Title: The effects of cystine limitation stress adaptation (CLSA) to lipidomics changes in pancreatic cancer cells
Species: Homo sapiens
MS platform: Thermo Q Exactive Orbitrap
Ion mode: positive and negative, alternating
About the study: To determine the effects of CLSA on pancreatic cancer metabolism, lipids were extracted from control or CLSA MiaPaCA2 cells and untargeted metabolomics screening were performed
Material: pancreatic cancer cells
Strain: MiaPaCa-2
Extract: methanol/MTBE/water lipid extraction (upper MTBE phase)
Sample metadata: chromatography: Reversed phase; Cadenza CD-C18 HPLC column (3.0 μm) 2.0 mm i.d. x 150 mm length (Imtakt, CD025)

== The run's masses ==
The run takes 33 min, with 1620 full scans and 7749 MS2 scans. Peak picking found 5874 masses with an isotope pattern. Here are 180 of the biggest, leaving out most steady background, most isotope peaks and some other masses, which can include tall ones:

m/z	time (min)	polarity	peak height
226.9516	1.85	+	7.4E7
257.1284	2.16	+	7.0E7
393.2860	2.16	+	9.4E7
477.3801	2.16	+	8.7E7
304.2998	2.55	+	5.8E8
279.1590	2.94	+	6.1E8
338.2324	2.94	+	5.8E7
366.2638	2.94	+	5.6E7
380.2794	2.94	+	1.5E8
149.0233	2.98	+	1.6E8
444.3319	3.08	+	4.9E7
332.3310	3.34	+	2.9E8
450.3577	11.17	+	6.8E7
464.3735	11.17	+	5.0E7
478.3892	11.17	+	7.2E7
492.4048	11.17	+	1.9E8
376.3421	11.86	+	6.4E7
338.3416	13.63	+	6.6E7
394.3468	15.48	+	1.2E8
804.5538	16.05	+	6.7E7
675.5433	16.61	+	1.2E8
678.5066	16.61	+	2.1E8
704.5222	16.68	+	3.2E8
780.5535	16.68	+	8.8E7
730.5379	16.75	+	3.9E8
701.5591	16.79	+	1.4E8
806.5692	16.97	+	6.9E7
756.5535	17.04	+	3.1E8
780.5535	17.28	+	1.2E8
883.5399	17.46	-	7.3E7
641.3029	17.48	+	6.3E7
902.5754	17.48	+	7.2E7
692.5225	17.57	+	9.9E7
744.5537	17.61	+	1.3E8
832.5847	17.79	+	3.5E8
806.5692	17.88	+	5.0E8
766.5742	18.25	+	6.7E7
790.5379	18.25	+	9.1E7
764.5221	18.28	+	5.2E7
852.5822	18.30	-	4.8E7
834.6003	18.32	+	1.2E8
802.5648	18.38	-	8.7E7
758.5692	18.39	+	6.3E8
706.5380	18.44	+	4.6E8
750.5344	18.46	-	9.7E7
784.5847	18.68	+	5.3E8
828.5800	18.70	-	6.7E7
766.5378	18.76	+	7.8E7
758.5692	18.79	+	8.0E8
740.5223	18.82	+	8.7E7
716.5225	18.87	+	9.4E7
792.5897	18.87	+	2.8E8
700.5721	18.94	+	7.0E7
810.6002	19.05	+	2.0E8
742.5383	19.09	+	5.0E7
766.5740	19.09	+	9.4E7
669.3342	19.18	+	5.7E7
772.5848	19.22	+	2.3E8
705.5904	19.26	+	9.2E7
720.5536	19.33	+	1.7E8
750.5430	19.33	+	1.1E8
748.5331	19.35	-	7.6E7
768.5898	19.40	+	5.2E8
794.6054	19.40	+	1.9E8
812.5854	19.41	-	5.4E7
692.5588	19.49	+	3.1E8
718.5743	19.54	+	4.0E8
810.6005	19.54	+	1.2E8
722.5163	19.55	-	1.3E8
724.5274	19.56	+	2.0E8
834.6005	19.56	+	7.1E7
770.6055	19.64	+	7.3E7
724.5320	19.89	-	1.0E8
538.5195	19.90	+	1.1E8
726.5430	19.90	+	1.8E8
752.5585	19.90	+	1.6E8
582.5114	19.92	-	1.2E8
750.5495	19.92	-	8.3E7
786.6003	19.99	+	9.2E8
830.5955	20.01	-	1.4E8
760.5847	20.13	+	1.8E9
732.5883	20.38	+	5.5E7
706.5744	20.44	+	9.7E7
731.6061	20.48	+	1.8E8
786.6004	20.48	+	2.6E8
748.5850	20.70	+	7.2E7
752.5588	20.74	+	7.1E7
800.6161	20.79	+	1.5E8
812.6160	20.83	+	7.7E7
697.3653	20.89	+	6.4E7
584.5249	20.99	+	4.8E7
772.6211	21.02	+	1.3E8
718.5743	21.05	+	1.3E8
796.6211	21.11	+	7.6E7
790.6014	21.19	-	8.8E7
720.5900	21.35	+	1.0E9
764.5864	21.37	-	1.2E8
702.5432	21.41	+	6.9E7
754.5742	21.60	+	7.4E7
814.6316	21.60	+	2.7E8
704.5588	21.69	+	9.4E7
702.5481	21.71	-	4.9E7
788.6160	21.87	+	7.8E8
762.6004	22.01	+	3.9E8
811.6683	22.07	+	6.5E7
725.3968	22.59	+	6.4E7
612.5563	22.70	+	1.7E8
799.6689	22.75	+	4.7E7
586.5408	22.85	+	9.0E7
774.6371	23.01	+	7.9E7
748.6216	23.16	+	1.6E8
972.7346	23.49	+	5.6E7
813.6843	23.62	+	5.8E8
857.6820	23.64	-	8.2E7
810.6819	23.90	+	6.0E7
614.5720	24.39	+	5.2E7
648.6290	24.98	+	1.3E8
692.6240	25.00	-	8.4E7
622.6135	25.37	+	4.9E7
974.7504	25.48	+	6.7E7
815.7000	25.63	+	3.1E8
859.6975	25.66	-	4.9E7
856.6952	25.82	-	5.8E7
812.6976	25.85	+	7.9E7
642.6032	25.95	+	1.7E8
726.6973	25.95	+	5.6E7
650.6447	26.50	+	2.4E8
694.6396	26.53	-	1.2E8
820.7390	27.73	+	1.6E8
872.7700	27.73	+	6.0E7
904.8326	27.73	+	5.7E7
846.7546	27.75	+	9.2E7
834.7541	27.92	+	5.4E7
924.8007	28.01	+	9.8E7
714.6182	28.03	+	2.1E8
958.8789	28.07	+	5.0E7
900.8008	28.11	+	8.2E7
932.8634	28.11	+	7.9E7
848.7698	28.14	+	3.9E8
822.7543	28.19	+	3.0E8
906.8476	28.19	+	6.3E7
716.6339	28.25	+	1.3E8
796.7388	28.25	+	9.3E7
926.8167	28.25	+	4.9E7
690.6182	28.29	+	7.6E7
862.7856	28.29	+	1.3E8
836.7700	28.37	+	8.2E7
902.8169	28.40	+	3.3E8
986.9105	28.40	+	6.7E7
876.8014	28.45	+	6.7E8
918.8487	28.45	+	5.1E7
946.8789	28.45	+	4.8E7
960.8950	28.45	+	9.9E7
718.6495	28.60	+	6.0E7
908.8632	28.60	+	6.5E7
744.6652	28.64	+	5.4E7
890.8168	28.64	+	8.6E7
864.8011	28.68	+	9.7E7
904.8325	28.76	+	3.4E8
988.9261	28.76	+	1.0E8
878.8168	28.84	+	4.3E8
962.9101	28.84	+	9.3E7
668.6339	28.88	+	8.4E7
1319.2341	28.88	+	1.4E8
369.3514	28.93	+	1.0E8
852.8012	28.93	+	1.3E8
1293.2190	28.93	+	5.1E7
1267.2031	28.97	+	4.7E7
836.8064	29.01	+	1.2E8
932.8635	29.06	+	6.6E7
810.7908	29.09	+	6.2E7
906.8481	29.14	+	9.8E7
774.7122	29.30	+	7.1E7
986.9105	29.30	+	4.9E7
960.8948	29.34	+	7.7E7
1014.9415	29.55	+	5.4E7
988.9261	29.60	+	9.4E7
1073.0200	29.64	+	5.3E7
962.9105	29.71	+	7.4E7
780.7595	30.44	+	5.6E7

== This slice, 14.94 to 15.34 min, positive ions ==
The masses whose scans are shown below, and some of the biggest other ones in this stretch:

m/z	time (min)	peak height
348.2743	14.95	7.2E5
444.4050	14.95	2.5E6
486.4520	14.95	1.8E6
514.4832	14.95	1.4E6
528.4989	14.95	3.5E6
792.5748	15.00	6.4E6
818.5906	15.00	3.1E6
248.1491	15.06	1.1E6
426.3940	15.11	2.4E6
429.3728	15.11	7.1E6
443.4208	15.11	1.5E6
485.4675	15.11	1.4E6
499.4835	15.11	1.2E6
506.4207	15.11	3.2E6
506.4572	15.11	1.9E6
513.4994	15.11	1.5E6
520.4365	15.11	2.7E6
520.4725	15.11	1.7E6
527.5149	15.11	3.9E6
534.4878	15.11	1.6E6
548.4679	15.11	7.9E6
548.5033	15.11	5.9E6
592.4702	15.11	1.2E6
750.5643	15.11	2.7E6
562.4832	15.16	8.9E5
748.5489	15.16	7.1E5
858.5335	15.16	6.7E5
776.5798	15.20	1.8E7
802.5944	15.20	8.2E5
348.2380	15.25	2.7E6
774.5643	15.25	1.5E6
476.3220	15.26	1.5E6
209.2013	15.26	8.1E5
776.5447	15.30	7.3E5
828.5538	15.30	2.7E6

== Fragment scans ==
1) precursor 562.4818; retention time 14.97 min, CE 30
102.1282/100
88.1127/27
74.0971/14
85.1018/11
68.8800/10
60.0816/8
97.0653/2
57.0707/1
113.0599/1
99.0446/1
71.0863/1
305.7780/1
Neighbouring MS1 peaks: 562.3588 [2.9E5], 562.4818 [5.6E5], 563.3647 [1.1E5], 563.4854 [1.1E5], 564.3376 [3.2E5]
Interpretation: Low-mass fragments fit 102.1282 C6H16N+, 88.1127 C5H14N+, 85.1018 C6H13+, 74.0971 C4H12N+. Ranked ion formulas (unconfirmed): C35H64NO4+, score 0.71.

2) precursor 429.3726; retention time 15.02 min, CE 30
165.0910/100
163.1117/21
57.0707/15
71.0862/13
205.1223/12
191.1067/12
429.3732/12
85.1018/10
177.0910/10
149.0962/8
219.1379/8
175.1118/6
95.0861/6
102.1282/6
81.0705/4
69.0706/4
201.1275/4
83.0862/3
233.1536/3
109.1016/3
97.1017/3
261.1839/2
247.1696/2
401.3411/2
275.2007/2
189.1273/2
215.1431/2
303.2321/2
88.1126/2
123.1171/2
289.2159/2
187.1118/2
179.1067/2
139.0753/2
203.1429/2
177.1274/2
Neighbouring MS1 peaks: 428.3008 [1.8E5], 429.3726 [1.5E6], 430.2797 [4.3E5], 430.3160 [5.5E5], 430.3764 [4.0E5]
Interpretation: The ion is C29H49O2+. Confidence 0.99. Likely class: Prenol lipids.
Annotated peaks:
- 429.3732: precursor
- 219.1379: C14H19O2+
- 205.1223: C13H17O2+
- 191.1067: C12H15O2+
- 177.0910: C11H13O2+
- 175.1118: C12H15O+
- 165.0910: C10H13O2+
- 163.1117: C11H15O+
- 149.0962: C10H13O+
- 95.0861: C7H11+
- 85.1018: C6H13+
- 81.0705: C6H9+
- 71.0862: C5H11+
- 57.0707: C4H9+

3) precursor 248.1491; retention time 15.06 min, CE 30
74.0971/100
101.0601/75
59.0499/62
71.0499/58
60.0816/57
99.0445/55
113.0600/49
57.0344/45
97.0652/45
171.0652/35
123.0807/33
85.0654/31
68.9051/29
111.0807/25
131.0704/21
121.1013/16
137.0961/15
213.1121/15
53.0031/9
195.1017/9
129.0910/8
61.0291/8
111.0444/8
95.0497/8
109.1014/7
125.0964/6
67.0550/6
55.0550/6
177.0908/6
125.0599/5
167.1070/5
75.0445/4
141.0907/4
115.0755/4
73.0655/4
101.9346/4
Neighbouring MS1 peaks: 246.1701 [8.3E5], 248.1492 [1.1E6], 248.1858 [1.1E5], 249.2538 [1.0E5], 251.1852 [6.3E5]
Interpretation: Best ion formula, uncertain: C11H22NO5+. Confidence 0.87.
Annotated peaks:
- 213.1121: C11H17O4+
- 195.1017: C11H15O3+
- 177.0908: C11H13O2+
- 171.0652: C8H11O4+
- 167.1070: C10H15O2+
- 141.0907: C8H13O2+
- 137.0961: C9H13O+
- 131.0704: C6H11O3+
- 129.0910: C7H13O2+
- 125.0964: C8H13O+
- 125.0599: C7H9O2+
- 123.0807: C8H11O+
- 121.1013: C9H13+
- 115.0755: C6H11O2+
- 113.0600: C6H9O2+
- 111.0807: C7H11O+
- 111.0444: C6H7O2+
- 109.1014: C8H13+
- 101.0601: C5H9O2+
- 99.0445: C5H7O2+
- 97.0652: C6H9O+
- 95.0497: C6H7O+
- 85.0654: C5H9O+
- 75.0445: C3H7O2+
- 73.0655: C4H9O+
- 71.0499: C4H7O+
- 67.0550: C5H7+
- 61.0291: C2H5O2+
- 59.0499: C3H7O+
- 57.0344: C3H5O+
- 55.0550: C4H7+
- 53.0031: C3HO+

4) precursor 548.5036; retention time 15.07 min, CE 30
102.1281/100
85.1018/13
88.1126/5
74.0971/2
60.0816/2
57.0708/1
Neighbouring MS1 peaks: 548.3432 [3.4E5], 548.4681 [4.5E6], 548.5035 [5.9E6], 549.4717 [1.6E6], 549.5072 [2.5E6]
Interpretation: Formula C35H65NO3 ([M+H]+), rings plus double bonds: 4. No structure assigned.
Annotated peaks:
- 102.1281: C6H16N+
- 88.1126: C5H14N+
- 85.1018: C6H13+

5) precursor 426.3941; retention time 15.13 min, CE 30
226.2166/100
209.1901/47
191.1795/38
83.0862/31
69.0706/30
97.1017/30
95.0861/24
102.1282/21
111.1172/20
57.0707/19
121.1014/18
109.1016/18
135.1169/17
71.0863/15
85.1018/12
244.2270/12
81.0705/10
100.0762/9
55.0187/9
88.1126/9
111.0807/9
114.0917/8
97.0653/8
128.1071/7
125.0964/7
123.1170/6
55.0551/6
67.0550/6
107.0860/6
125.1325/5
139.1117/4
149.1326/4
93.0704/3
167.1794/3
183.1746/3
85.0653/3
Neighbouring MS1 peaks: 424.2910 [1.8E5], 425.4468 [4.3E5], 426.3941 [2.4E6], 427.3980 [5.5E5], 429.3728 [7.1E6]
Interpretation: Ion C26H52NO3+, likely [M+H]+ of C26H51NO3; structure open. Confidence 0.98.
Annotated peaks:
- 244.2270: C14H30NO2+
- 226.2166: C14H28NO+
- 209.1901: C14H25O+
- 191.1795: C14H23+
- 139.1117: C9H15O+
- 135.1169: C10H15+
- 128.1071: C7H14NO+
- 125.1325: C9H17+
- 125.0964: C8H13O+
- 123.1170: C9H15+
- 121.1014: C9H13+
- 114.0917: C6H12NO+
- 111.1172: C8H15+
- 111.0807: C7H11O+
- 109.1016: C8H13+
- 107.0860: C8H11+
- 102.1282: C6H16N+
- 100.0762: C5H10NO+
- 97.1017: C7H13+
- 97.0653: C6H9O+
- 95.0861: C7H11+
- 88.1126: C5H14N+
- 85.1018: C6H13+
- 83.0862: C6H11+
- 81.0705: C6H9+
- 71.0863: C5H11+
- 69.0706: C5H9+
- 67.0550: C5H7+
- 57.0707: C4H9+
- 55.0551: C4H7+
- 55.0187: C3H3O+
Structure candidates for C26H51NO3 [M+H]+, most likely first:
- [(3R)-1-amino-1-oxotetradecan-3-yl] dodecanoate, CCCCCCCCCCCC(=O)OC(CCCCCCCCCCC)CC(N)=O (0.43)
- none of these (0.57)

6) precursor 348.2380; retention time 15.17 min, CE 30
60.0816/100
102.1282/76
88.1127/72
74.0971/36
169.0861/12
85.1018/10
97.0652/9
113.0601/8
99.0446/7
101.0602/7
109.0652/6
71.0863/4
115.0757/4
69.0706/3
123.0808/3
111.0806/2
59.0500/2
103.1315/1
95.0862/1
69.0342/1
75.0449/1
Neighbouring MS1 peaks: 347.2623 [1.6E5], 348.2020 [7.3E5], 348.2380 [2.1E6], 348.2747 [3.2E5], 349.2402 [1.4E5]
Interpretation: Best ion formula, uncertain: C17H34NO6+. Confidence 0.85.
Annotated peaks:
- 169.0861: C9H13O3+
- 113.0601: C6H9O2+
- 109.0652: C7H9O+
- 101.0602: C5H9O2+
- 99.0446: C5H7O2+
- 97.0652: C6H9O+
- 85.1018: C6H13+

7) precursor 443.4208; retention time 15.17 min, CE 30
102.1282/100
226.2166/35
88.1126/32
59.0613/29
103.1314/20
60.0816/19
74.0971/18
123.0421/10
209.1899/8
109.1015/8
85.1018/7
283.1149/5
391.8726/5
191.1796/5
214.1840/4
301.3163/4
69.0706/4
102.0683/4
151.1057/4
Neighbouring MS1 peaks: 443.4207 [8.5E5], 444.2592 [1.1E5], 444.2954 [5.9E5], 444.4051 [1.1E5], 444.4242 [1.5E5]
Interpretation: The ion is C26H55N2O3+. This ion alone may not settle the call. Confidence 0.98.
Annotated peaks:
- 226.2166: C14H28NO+
- 209.1899: C14H25O+
- 191.1796: C14H23+
- 109.1015: C8H13+
- 102.1282: C6H16N+
- 88.1126: C5H14N+
- 85.1018: C6H13+
- 74.0971: C4H12N+
- 69.0706: C5H9+
- 60.0816: C3H10N+
- 59.0613: C2H7N2+

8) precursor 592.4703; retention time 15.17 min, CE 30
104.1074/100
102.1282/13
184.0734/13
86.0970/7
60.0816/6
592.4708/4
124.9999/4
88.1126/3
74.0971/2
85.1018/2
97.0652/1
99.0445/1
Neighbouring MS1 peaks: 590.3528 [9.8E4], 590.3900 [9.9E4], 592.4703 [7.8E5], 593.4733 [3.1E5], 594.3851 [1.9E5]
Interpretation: [M+H]+ of LPC O-24:1, C32H66NO6P. Confidence 0.94.
Annotated peaks:
- 592.4708: precursor
- 184.0734: C5H15NO4P+
- 104.1074: C5H14NO+
- 102.1282: C6H16N+
- 86.0970: C5H12N+
- 60.0816: C3H10N+

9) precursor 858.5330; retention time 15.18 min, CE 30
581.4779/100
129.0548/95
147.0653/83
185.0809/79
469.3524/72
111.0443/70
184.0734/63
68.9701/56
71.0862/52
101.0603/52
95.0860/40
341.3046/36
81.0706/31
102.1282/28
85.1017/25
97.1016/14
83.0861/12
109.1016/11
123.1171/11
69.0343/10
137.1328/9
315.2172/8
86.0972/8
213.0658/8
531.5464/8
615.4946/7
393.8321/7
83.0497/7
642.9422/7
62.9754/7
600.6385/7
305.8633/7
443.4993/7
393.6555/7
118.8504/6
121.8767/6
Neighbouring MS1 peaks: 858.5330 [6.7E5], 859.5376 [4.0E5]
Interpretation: Low-mass fragments fit 137.1328 C10H17+, 129.0548 C6H9O3+, 123.1171 C9H15+, 111.0443 C6H7O2+, 109.1016 C8H13+, 102.1282 C6H16N+, 101.0603 C5H9O2+, 97.1016 C7H13+, 95.0860 C7H11+, 86.0972 C5H12N+, 85.1017 C6H13+, 83.0861 C6H11+, 83.0497 C5H7O+, 81.0706 C6H9+, 71.0862 C5H11+, 69.0343 C4H5O+.

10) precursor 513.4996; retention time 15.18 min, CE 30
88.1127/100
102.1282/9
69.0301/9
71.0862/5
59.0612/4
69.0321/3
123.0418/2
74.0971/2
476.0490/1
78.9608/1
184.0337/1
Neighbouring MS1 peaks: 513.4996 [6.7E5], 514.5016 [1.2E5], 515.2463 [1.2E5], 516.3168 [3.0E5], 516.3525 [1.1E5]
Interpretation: Low-mass fragments fit 102.1282 C6H16N+, 88.1127 C5H14N+. Ranked ion formulas (unconfirmed): C31H65N2O3+, score 0.34.

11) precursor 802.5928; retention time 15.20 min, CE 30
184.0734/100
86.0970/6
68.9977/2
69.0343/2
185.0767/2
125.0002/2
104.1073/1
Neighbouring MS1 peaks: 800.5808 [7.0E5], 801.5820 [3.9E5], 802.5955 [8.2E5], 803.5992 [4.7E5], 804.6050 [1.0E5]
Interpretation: [M+H]+ of PC 36:2;O, C44H84NO9P. Confidence 0.93.
Annotated peaks:
- 184.0734: C5H15NO4P+
- 86.0970: C5H12N+

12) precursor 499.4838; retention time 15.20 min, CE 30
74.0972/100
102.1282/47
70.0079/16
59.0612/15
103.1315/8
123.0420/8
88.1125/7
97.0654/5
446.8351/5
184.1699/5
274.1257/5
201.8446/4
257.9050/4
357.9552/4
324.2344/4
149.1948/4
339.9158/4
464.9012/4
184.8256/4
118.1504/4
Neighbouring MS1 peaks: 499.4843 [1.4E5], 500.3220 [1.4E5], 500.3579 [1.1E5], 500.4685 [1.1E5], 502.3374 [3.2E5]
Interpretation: Ranked ion formulas (unconfirmed): C30H63N2O3+, score 0.55. Top candidate: [M+H]+ of C30H62N2O3. Assuming C30H63N2O3+: peaks explained: 184.1699 C11H22NO+, 102.1282 C6H16N+, 97.0654 C6H9O+, 88.1125 C5H14N+, 74.0972 C4H12N+, 59.0612 C2H7N2+.

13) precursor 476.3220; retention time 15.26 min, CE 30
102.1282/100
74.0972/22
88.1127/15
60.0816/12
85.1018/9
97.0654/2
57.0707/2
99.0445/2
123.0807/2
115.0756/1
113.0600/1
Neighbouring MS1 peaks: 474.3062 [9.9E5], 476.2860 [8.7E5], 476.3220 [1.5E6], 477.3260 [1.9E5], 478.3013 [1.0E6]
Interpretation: Low-mass fragments fit 102.1282 C6H16N+, 88.1127 C5H14N+, 85.1018 C6H13+, 74.0972 C4H12N+. Ranked ion formulas (unconfirmed): C24H46NO8+, score 0.86.

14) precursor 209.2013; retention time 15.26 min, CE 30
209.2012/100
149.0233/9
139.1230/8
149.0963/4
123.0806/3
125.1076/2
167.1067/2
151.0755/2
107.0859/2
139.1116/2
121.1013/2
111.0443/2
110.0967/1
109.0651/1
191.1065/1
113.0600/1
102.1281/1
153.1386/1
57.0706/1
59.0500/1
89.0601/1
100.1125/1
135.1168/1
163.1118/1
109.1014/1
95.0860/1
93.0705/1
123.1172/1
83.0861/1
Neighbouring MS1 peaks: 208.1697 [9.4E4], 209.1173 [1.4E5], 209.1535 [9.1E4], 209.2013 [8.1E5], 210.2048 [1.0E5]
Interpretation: Best ion formula, uncertain: C13H25N2+. This scan alone may not settle the call.

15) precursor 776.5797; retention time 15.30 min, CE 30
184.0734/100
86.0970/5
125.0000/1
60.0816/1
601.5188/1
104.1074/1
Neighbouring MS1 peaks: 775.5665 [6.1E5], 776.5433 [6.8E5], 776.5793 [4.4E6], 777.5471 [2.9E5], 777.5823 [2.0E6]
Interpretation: Ion C42H83NO9P+, likely [M+H]+ of C42H82NO9P; structure open. Confidence 0.85. Likely class: Glycerophospholipids.
Annotated peaks:
- 184.0734: C5H15NO4P+
- 86.0970: C5H12N+

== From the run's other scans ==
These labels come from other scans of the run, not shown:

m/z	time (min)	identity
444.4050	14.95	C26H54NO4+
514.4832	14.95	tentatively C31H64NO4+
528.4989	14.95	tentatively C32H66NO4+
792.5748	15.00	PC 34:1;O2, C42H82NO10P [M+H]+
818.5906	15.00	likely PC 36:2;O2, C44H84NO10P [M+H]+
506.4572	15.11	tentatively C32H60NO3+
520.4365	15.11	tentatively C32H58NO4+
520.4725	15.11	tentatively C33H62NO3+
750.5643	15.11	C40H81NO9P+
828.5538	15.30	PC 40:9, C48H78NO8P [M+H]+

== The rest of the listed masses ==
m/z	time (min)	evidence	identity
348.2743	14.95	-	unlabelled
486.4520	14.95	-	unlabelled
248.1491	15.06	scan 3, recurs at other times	tentatively C11H22NO5+ (perhaps background, or a peak's tail)
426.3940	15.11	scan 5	probably C26H51NO3 [M+H]+
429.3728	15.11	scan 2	C29H49O2+
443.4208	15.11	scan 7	probably C26H55N2O3+
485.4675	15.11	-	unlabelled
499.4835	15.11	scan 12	unlabelled
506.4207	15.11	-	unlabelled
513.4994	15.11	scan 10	unlabelled
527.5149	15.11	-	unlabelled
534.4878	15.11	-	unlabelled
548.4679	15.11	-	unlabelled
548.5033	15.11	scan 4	probably C35H65NO3 [M+H]+
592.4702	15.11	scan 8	LPC O-24:1, C32H66NO6P [M+H]+
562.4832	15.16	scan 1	unlabelled
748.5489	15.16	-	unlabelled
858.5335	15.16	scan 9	unlabelled
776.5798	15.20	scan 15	probably C42H82NO9P [M+H]+
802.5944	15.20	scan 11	PC 36:2;O, C44H84NO9P [M+H]+
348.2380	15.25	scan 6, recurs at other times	tentatively C17H34NO6+ (perhaps background, or a peak's tail)
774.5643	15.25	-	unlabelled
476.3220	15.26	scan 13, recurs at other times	unlabelled (perhaps background, or a peak's tail)
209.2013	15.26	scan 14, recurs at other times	tentatively C13H25N2+ (perhaps background, or a peak's tail)
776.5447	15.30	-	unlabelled